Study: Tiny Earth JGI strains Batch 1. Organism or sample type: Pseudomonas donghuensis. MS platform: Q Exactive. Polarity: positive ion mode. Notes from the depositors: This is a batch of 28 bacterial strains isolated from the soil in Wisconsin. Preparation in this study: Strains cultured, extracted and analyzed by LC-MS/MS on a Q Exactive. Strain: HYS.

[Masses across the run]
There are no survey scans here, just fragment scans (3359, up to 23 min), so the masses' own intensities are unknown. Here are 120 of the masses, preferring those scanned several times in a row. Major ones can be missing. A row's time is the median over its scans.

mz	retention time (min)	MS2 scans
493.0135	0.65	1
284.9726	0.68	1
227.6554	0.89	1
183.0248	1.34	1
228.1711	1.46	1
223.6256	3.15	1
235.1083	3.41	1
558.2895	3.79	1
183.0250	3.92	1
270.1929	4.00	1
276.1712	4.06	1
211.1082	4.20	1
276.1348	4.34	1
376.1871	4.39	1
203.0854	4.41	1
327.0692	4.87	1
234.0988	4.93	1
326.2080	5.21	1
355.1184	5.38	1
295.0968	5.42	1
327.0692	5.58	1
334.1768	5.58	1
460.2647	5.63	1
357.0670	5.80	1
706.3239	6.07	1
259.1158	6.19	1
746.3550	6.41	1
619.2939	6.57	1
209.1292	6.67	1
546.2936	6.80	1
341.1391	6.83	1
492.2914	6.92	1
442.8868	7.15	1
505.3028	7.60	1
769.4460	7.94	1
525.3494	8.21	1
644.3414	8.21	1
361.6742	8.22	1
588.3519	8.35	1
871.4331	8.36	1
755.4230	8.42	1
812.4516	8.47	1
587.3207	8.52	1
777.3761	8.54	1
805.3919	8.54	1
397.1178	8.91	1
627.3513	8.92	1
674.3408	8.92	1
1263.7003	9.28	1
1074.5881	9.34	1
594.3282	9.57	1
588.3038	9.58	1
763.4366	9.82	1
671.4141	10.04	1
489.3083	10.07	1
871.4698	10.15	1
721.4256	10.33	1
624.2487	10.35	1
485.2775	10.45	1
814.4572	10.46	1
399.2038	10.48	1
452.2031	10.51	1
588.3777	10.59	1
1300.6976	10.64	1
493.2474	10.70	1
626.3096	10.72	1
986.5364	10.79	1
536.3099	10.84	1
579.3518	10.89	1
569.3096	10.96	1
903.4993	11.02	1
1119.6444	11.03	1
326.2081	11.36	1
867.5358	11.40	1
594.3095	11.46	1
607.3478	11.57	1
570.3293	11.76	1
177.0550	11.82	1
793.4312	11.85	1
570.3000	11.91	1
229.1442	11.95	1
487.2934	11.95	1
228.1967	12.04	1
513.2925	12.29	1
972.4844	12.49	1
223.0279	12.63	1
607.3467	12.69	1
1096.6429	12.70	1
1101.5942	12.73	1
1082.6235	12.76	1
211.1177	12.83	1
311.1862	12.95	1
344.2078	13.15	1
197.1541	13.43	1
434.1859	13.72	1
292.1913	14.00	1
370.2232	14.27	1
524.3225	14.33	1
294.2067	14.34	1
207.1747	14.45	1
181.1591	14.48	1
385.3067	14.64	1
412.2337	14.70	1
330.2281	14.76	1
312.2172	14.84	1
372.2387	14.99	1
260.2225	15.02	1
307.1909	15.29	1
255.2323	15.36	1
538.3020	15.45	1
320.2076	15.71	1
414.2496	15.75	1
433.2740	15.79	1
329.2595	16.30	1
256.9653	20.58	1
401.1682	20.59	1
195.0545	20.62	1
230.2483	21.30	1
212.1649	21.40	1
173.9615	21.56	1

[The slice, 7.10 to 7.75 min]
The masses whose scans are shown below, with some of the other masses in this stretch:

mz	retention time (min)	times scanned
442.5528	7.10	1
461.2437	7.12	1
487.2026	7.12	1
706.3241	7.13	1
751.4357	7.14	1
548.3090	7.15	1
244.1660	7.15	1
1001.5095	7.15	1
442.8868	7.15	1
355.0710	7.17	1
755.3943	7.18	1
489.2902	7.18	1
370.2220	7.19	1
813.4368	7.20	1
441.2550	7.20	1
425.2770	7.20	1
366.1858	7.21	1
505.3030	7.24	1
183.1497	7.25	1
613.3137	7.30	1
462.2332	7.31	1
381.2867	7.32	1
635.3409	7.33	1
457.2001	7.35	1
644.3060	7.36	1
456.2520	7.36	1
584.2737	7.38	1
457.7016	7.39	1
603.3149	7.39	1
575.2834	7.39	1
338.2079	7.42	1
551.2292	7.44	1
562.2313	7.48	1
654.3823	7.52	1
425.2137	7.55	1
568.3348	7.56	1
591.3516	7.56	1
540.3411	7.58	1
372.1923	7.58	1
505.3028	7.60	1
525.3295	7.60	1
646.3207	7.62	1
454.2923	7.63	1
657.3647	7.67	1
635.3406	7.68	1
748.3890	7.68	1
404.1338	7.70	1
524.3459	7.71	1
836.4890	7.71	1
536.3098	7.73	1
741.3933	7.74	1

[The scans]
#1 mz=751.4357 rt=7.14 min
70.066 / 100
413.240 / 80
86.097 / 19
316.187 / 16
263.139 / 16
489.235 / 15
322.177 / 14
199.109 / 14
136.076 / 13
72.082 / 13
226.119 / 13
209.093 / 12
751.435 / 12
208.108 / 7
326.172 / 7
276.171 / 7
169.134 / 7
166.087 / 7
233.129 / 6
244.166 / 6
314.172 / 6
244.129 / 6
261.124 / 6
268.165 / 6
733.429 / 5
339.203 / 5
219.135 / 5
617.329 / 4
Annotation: C35H59N8O10+; most likely C35H58N8O10 as [M+H]+. No structure assigned.
Fragment ions:
- 70.066 = C4H8N+
- 72.082 = C4H10N+
- 86.097 = C5H12N+
- 136.076 = C8H10NO+
- 166.087 = C9H12NO2+
- 169.134 = C9H17N2O+
- 199.109 = C9H15N2O3+
- 208.108 = C10H14N3O2+
- 209.093 = C10H13N2O3+
- 219.135 = C9H19N2O4+
- 226.119 = C10H16N3O3+
- 233.129 = C13H17N2O2+
- 244.166 = C11H22N3O3+
- 261.124 = C14H17N2O3+
- 263.139 = C14H19N2O3+
- 314.172 = C14H24N3O5+
- 322.177 = C16H24N3O4+
- 326.172 = C15H24N3O5+
- 339.203 = C15H31O8+
- 489.235 = C24H33N4O7+
- 617.329 = C25H45N8O10+
- 733.429 = C35H57N8O9+ (loss of H2O)
- 751.435 = C35H59N8O10+ precursor

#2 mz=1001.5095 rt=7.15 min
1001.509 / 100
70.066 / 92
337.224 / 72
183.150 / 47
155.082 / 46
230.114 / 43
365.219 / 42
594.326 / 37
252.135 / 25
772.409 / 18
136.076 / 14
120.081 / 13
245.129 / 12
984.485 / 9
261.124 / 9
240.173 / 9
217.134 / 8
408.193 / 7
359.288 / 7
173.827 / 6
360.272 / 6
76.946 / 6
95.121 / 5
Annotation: Tentatively CCC(C)C(NC(=O)C1CCCN1C(=O)CNC(=O)C1CCCN1C(=O)C(Cc1ccccc1)NC(=O)C1CCCN1C(=O)C(N)Cc1ccc(O)cc1)C(=O)N1CCCC1C(=O)NC(CC(N)=O)C(=O)O or a related isomer (C50H68N10O12, [M+H]+).
Fragment ions:
- 70.066 = C4H8N+
- 120.081 = C8H10N+
- 136.076 = C8H10NO+
- 155.082 = C7H11N2O2+
- 183.150 = C10H19N2O+
- 217.134 = C13H17N2O+
- 230.114 = C9H16N3O4+
- 245.129 = C14H17N2O2+
- 252.135 = C12H18N3O3+
- 261.124 = C14H17N2O3+
- 359.288 = C15H35N8O2+
- 408.193 = C23H26N3O4+
- 984.485 = C50H66N9O12+ (loss of NH3)
- 1001.509 = C50H69N10O12+ precursor

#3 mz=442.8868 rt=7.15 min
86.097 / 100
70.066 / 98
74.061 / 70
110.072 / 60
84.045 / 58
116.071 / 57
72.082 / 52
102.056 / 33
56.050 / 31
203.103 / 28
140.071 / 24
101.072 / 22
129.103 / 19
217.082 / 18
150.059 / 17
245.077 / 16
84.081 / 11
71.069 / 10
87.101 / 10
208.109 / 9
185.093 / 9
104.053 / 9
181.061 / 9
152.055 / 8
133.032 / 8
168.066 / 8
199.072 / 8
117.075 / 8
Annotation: Fragments with one fitting formula: 168.066 C8H10NO3+, 140.071 C7H10NO2+, 129.103 C6H13N2O+, 116.071 C5H10NO2+, 110.072 C5H8N3+, 102.056 C4H8NO2+, 101.072 C4H9N2O+, 86.097 C5H12N+, 84.081 C5H10N+, 84.045 C4H6NO+.

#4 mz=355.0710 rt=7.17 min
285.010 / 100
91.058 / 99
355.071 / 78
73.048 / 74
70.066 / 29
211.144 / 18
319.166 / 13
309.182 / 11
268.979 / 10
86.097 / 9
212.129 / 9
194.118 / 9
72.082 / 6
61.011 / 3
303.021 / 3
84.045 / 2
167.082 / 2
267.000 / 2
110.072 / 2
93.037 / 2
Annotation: Likely siloxane background ion.

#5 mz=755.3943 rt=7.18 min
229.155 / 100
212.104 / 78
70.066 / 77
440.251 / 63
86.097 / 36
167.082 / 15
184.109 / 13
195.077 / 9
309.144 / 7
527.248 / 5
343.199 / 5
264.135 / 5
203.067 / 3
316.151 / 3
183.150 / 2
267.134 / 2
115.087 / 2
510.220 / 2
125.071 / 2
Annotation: C33H55N8O12+; most likely C33H54N8O12 as [M+H]+. No structure assigned.
Fragment ions:
- 70.066 = C4H8N+
- 86.097 = C5H12N+
- 167.082 = C8H11N2O2+
- 184.109 = C8H14N3O2+
- 195.077 = C9H11N2O3+
- 212.104 = C9H14N3O3+
- 229.155 = C11H21N2O3+
- 264.135 = C13H18N3O3+
- 343.199 = C15H27N4O5+
- 527.248 = C22H35N6O9+

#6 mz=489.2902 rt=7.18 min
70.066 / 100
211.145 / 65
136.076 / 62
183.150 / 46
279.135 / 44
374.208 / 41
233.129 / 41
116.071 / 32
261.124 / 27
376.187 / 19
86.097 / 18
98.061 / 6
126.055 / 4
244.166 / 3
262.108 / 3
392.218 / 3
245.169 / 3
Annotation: Fragments with one fitting formula: 136.076 C8H10NO+, 116.071 C5H10NO2+, 98.061 C5H8NO+, 86.097 C5H12N+.

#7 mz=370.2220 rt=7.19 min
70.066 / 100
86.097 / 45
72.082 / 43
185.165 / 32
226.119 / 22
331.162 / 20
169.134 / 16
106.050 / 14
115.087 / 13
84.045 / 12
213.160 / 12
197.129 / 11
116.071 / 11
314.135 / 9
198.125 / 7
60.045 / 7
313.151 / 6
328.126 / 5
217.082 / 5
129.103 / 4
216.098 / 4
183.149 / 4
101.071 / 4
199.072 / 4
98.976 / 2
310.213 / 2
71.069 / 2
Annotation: Fragments with one fitting formula: 169.134 C9H17N2O+, 116.071 C5H10NO2+, 115.087 C5H11N2O+, 106.050 C3H8NO3+, 86.097 C5H12N+.

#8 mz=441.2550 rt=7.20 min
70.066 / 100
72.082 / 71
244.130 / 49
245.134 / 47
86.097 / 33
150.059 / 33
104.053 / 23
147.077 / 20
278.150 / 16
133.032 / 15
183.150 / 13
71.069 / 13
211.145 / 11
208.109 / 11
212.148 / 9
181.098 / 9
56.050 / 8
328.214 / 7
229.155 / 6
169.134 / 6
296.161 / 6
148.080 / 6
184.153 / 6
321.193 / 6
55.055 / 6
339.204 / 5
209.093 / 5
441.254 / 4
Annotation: Best ion formula, uncertain: C20H34N5O6+. What was isolated is the M+1 isotope of that ion.

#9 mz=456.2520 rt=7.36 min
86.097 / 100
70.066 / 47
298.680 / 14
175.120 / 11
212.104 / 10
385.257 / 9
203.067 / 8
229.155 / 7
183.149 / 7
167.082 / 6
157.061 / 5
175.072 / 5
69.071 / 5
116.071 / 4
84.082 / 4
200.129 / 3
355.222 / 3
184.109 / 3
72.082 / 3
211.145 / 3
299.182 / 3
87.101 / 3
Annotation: Fragments with one fitting formula: 167.082 C8H11N2O2+, 157.061 C6H9N2O3+, 86.097 C5H12N+.

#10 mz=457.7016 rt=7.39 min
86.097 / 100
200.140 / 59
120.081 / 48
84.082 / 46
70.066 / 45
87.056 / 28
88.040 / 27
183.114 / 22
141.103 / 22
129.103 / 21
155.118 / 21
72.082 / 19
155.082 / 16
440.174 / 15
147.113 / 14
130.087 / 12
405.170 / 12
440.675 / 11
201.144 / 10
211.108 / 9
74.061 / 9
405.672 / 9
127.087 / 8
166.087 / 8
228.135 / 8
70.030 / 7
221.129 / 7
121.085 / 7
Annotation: Neutral losses: NH3 to 440.675. Fragments with one fitting formula: 166.087 C9H12NO2+, 155.118 C8H15N2O+, 155.082 C7H11N2O2+, 147.113 C6H15N2O2+, 141.103 C7H13N2O+, 130.087 C6H12NO2+, 129.103 C6H13N2O+, 127.087 C6H11N2O+, 120.081 C8H10N+, 88.040 C3H6NO2+, 87.056 C3H7N2O+, 86.097 C5H12N+, 84.082 C5H10N+, 74.061 C3H8NO+.

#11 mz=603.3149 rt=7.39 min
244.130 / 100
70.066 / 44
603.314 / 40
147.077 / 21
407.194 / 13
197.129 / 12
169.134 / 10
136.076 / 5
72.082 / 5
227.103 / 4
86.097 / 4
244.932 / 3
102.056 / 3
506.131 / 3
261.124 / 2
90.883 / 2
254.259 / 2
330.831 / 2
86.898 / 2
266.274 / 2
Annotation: Tentatively CC(C)C(N)C(=O)N1CCCC1C(=O)NC(Cc1ccc(O)cc1)C(=O)N1CCCC1C(=O)NC(CCC(N)=O)C(=O)O or a related isomer (C29H42N6O8, [M+H]+).
Ranked candidates for C29H42N6O8 [M+H]+:
- CC(C)C(N)C(=O)N1CCCC1C(=O)NC(Cc1ccc(O)cc1)C(=O)N1CCCC1C(=O)NC(CCC(N)=O)C(=O)O 0.45
- other 0.55
Fragment ions:
- 70.066 = C4H8N+
- 72.082 = C4H10N+
- 136.076 = C8H10NO+
- 147.077 = C5H11N2O3+
- 169.134 = C9H17N2O+
- 197.129 = C10H17N2O2+
- 244.130 = C10H18N3O4+
- 407.194 = C19H27N4O6+
- 603.314 = C29H43N6O8+ precursor

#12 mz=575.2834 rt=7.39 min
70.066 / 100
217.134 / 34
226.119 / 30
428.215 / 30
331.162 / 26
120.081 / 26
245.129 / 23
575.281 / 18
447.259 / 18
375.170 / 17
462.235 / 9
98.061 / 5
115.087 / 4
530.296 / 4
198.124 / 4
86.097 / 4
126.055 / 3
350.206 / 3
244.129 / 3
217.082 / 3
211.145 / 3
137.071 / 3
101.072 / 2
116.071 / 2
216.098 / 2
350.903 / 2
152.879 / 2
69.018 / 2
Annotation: [M+H]+ of C27H38N6O8; probably NC(=O)CCC(NC(=O)C1CCCN1C(=O)C1CCCN1C(=O)C(N)Cc1ccccc1)C(=O)NC(CO)C(=O)O or a near isomer.
Fragment ions:
- 70.066 = C4H8N+
- 98.061 = C5H8NO+
- 115.087 = C5H11N2O+
- 120.081 = C8H10N+
- 198.124 = C9H16N3O2+
- 217.134 = C13H17N2O+
- 226.119 = C10H16N3O3+
- 245.129 = C14H17N2O2+
- 331.162 = C13H23N4O6+
- 428.215 = C18H30N5O7+
- 462.235 = C22H32N5O6+
- 575.281 = C27H39N6O8+ precursor

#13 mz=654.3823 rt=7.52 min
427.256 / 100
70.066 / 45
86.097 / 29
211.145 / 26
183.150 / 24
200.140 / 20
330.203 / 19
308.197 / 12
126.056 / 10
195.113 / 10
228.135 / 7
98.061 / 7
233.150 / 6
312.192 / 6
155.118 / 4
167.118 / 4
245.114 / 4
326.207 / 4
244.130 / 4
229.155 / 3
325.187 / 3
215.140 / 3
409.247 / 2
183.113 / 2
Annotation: Tentatively CCC(C)C(NC(=O)C(N)CC(N)=O)C(=O)N1CCCC1C(=O)N1CCCC1C(=O)NC(CC(C)C)C(=O)NC(C(=O)O)C(C)O or a related isomer (C30H51N7O9, [M+H]+). Class: Polypeptides.
Fragment ions:
- 70.066 = C4H8N+
- 86.097 = C5H12N+
- 98.061 = C5H8NO+
- 126.056 = C6H8NO2+
- 155.118 = C8H15N2O+
- 167.118 = C9H15N2O+
- 183.150 = C10H19N2O+
- 195.113 = C10H15N2O2+
- 200.140 = C9H18N3O2+
- 211.145 = C11H19N2O2+
- 228.135 = C10H18N3O3+
- 233.150 = C10H21N2O4+
- 308.197 = C16H26N3O3+
- 312.192 = C15H26N3O4+
- 330.203 = C15H28N3O5+
- 427.256 = C20H35N4O6+

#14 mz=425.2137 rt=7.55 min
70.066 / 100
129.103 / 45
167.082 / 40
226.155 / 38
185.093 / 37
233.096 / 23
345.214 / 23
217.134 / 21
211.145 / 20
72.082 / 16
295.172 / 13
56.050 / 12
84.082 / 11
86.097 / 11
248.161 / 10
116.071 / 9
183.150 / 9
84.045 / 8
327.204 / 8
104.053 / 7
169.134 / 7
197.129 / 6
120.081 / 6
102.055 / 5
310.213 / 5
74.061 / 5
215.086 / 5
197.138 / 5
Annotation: Fragments with one fitting formula: 169.134 C9H17N2O+, 167.082 C8H11N2O2+, 129.103 C6H13N2O+, 120.081 C8H10N+, 116.071 C5H10NO2+, 102.055 C4H8NO2+, 86.097 C5H12N+, 84.082 C5H10N+, 84.045 C4H6NO+.

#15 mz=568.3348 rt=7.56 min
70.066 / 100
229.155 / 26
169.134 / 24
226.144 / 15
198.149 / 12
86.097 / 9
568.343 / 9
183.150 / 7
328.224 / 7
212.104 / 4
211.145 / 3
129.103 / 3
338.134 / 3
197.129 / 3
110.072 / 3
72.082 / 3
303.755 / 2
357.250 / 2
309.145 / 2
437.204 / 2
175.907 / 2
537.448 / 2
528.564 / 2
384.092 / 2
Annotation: Tentatively CCC(C)C(NC(=O)C1CCCN1C(=O)C(NC(=O)C1CCCN1C(=O)C(N)CCC(=O)O)C(C)CC)C(=O)O or a related isomer (C27H45N5O8, [M+H]+).
Fragment ions:
- 70.066 = C4H8N+
- 86.097 = C5H12N+
- 169.134 = C9H17N2O+
- 183.150 = C10H19N2O+
- 198.149 = C11H20NO2+
- 212.104 = C9H14N3O3+
- 226.144 = C12H20NO3+
- 229.155 = C11H21N2O3+
- 328.224 = C16H30N3O4+

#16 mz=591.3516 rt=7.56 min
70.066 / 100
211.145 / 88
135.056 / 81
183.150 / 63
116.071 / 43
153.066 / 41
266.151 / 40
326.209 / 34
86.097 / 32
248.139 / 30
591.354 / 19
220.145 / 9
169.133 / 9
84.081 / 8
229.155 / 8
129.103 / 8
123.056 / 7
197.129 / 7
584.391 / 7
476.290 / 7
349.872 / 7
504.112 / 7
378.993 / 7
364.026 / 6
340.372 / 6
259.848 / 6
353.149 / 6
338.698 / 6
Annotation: Best ion formula, uncertain: C29H47N6O7+.
Fragment ions:
- 70.066 = C4H8N+
- 84.081 = C5H10N+
- 86.097 = C5H12N+
- 116.071 = C5H10NO2+
- 123.056 = C6H7N2O+
- 129.103 = C6H13N2O+
- 135.056 = C7H7N2O+
- 153.066 = C7H9N2O2+
- 169.133 = C9H17N2O+
- 183.150 = C10H19N2O+
- 197.129 = C10H17N2O2+
- 211.145 = C11H19N2O2+
- 220.145 = C12H18N3O+
- 229.155 = C11H21N2O3+
- 248.139 = C13H18N3O2+
- 266.151 = C13H20N3O3+
- 326.209 = C16H28N3O4+
- 591.354 = C29H47N6O7+ precursor

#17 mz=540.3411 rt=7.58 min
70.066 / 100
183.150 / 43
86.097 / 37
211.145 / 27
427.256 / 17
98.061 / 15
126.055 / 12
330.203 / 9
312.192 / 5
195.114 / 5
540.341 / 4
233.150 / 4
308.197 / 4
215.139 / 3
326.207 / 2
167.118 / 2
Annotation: Tentatively CCC(C)C(N)C(=O)N1CCCC1C(=O)N1CCCC1C(=O)NC(CC(C)C)C(=O)NC(C(=O)O)C(C)O or a related isomer (C26H45N5O7, [M+H]+). Class: Polypeptides.
Ranked candidates for C26H45N5O7 [M+H]+:
- CCC(C)C(N)C(=O)N1CCCC1C(=O)N1CCCC1C(=O)NC(CC(C)C)C(=O)NC(C(=O)O)C(C)O 0.28
- CCC(C)C(N)C(=O)N1CCCC1C(=O)N1CCCC1C(=O)NC(C(=O)NC(C(=O)O)C(C)O)C(C)CC (in silico) 0.03
- CC(C)CC(N)C(=O)N1CCCC1C(=O)N1CCCC1C(=O)NC(CC(C)C)C(=O)NC(C(=O)O)C(C)O (in silico) 0.03
- other 0.66
Fragment ions:
- 70.066 = C4H8N+
- 86.097 = C5H12N+
- 98.061 = C5H8NO+
- 126.055 = C6H8NO2+
- 183.150 = C10H19N2O+
- 195.114 = C10H15N2O2+
- 211.145 = C11H19N2O2+
- 233.150 = C10H21N2O4+
- 312.192 = C15H26N3O4+
- 330.203 = C15H28N3O5+
- 427.256 = C20H35N4O6+
- 540.341 = C26H46N5O7+ precursor

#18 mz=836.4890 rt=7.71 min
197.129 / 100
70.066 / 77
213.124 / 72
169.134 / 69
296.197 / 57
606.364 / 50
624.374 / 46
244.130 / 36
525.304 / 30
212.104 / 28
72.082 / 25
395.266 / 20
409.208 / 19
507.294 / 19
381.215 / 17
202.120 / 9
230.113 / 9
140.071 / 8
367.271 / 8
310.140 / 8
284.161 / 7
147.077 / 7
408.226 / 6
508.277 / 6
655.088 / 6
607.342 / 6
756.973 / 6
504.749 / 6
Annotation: C39H66N9O11+; most likely C39H65N9O11 as [M+H]+. No structure assigned.
Fragment ions:
- 70.066 = C4H8N+
- 72.082 = C4H10N+
- 140.071 = C7H10NO2+
- 147.077 = C5H11N2O3+
- 169.134 = C9H17N2O+
- 197.129 = C10H17N2O2+
- 202.120 = C8H16N3O3+
- 212.104 = C9H14N3O3+
- 213.124 = C10H17N2O3+
- 244.130 = C10H18N3O4+
- 284.161 = C13H22N3O4+
- 296.197 = C15H26N3O3+
- 310.140 = C14H20N3O5+
- 381.215 = C18H29N4O5+
- 408.226 = C19H30N5O5+
- 409.208 = C18H33O10+
- 607.342 = C24H47N8O10+
- 624.374 = C29H50N7O8+

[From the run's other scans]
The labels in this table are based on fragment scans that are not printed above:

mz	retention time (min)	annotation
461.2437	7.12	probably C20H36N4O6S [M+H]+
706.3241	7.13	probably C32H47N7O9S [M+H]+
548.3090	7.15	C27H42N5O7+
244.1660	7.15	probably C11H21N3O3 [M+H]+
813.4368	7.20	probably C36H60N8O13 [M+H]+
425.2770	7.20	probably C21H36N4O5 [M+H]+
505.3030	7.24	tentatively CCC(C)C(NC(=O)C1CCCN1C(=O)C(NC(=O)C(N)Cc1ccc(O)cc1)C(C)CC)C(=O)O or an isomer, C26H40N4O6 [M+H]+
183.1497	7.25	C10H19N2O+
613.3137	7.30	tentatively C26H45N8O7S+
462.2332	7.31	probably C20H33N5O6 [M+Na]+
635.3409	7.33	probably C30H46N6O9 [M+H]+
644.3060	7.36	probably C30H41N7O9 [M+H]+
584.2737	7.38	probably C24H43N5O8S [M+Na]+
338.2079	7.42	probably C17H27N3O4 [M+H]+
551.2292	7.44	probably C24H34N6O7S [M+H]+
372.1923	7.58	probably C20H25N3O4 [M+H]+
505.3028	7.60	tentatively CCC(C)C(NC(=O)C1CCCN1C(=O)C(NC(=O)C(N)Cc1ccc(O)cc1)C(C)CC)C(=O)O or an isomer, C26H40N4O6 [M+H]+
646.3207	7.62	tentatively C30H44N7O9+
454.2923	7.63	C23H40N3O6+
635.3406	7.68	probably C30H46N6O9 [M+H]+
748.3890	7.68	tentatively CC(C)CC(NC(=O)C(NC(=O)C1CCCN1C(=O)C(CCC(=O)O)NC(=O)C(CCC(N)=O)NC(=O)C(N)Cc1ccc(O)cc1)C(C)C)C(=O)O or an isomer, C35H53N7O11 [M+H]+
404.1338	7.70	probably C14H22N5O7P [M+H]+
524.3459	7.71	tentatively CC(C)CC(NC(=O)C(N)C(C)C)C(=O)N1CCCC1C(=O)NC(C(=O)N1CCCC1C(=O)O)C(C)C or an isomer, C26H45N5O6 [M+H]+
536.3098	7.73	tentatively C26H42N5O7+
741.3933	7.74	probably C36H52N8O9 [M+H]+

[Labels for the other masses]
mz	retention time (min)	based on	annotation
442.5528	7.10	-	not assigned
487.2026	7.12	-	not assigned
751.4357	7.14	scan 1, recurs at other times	probably C35H58N8O10 [M+H]+ (perhaps background, or a peak's tail)
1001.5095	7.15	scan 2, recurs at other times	tentatively CCC(C)C(NC(=O)C1CCCN1C(=O)CNC(=O)C1CCCN1C(=O)C(Cc1ccccc1)NC(=O)C1CCCN1C(=O)C(N)Cc1ccc(O)cc1)C(=O)N1CCCC1C(=O)NC(CC(N)=O)C(=O)O or an isomer, C50H68N10O12 [M+H]+ (perhaps background, or a peak's tail)
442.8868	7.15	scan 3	not assigned
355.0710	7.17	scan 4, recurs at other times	probably a siloxane background ion (perhaps background, or a peak's tail)
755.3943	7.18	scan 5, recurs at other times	probably C33H54N8O12 [M+H]+ (perhaps background, or a peak's tail)
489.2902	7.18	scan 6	not assigned
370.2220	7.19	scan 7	not assigned
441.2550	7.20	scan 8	perhaps an isotope peak of C20H34N5O6+
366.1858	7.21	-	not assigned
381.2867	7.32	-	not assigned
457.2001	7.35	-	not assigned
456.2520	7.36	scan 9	not assigned
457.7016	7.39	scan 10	not assigned
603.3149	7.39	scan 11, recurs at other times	tentatively CC(C)C(N)C(=O)N1CCCC1C(=O)NC(Cc1ccc(O)cc1)C(=O)N1CCCC1C(=O)NC(CCC(N)=O)C(=O)O or an isomer, C29H42N6O8 [M+H]+ (perhaps background, or a peak's tail)
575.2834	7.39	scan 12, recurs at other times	likely NC(=O)CCC(NC(=O)C1CCCN1C(=O)C1CCCN1C(=O)C(N)Cc1ccccc1)C(=O)NC(CO)C(=O)O or an isomer, C27H38N6O8 [M+H]+ (perhaps background, or a peak's tail)
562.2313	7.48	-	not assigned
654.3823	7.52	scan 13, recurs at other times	tentatively CCC(C)C(NC(=O)C(N)CC(N)=O)C(=O)N1CCCC1C(=O)N1CCCC1C(=O)NC(CC(C)C)C(=O)NC(C(=O)O)C(C)O or an isomer, C30H51N7O9 [M+H]+ (perhaps background, or a peak's tail)
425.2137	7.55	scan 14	not assigned
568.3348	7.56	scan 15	tentatively CCC(C)C(NC(=O)C1CCCN1C(=O)C(NC(=O)C1CCCN1C(=O)C(N)CCC(=O)O)C(C)CC)C(=O)O or an isomer, C27H45N5O8 [M+H]+
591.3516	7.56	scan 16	tentatively C29H47N6O7+
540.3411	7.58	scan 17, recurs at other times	tentatively CCC(C)C(N)C(=O)N1CCCC1C(=O)N1CCCC1C(=O)NC(CC(C)C)C(=O)NC(C(=O)O)C(C)O or an isomer, C26H45N5O7 [M+H]+ (perhaps background, or a peak's tail)
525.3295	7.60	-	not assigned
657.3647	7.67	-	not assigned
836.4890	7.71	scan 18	probably C39H65N9O11 [M+H]+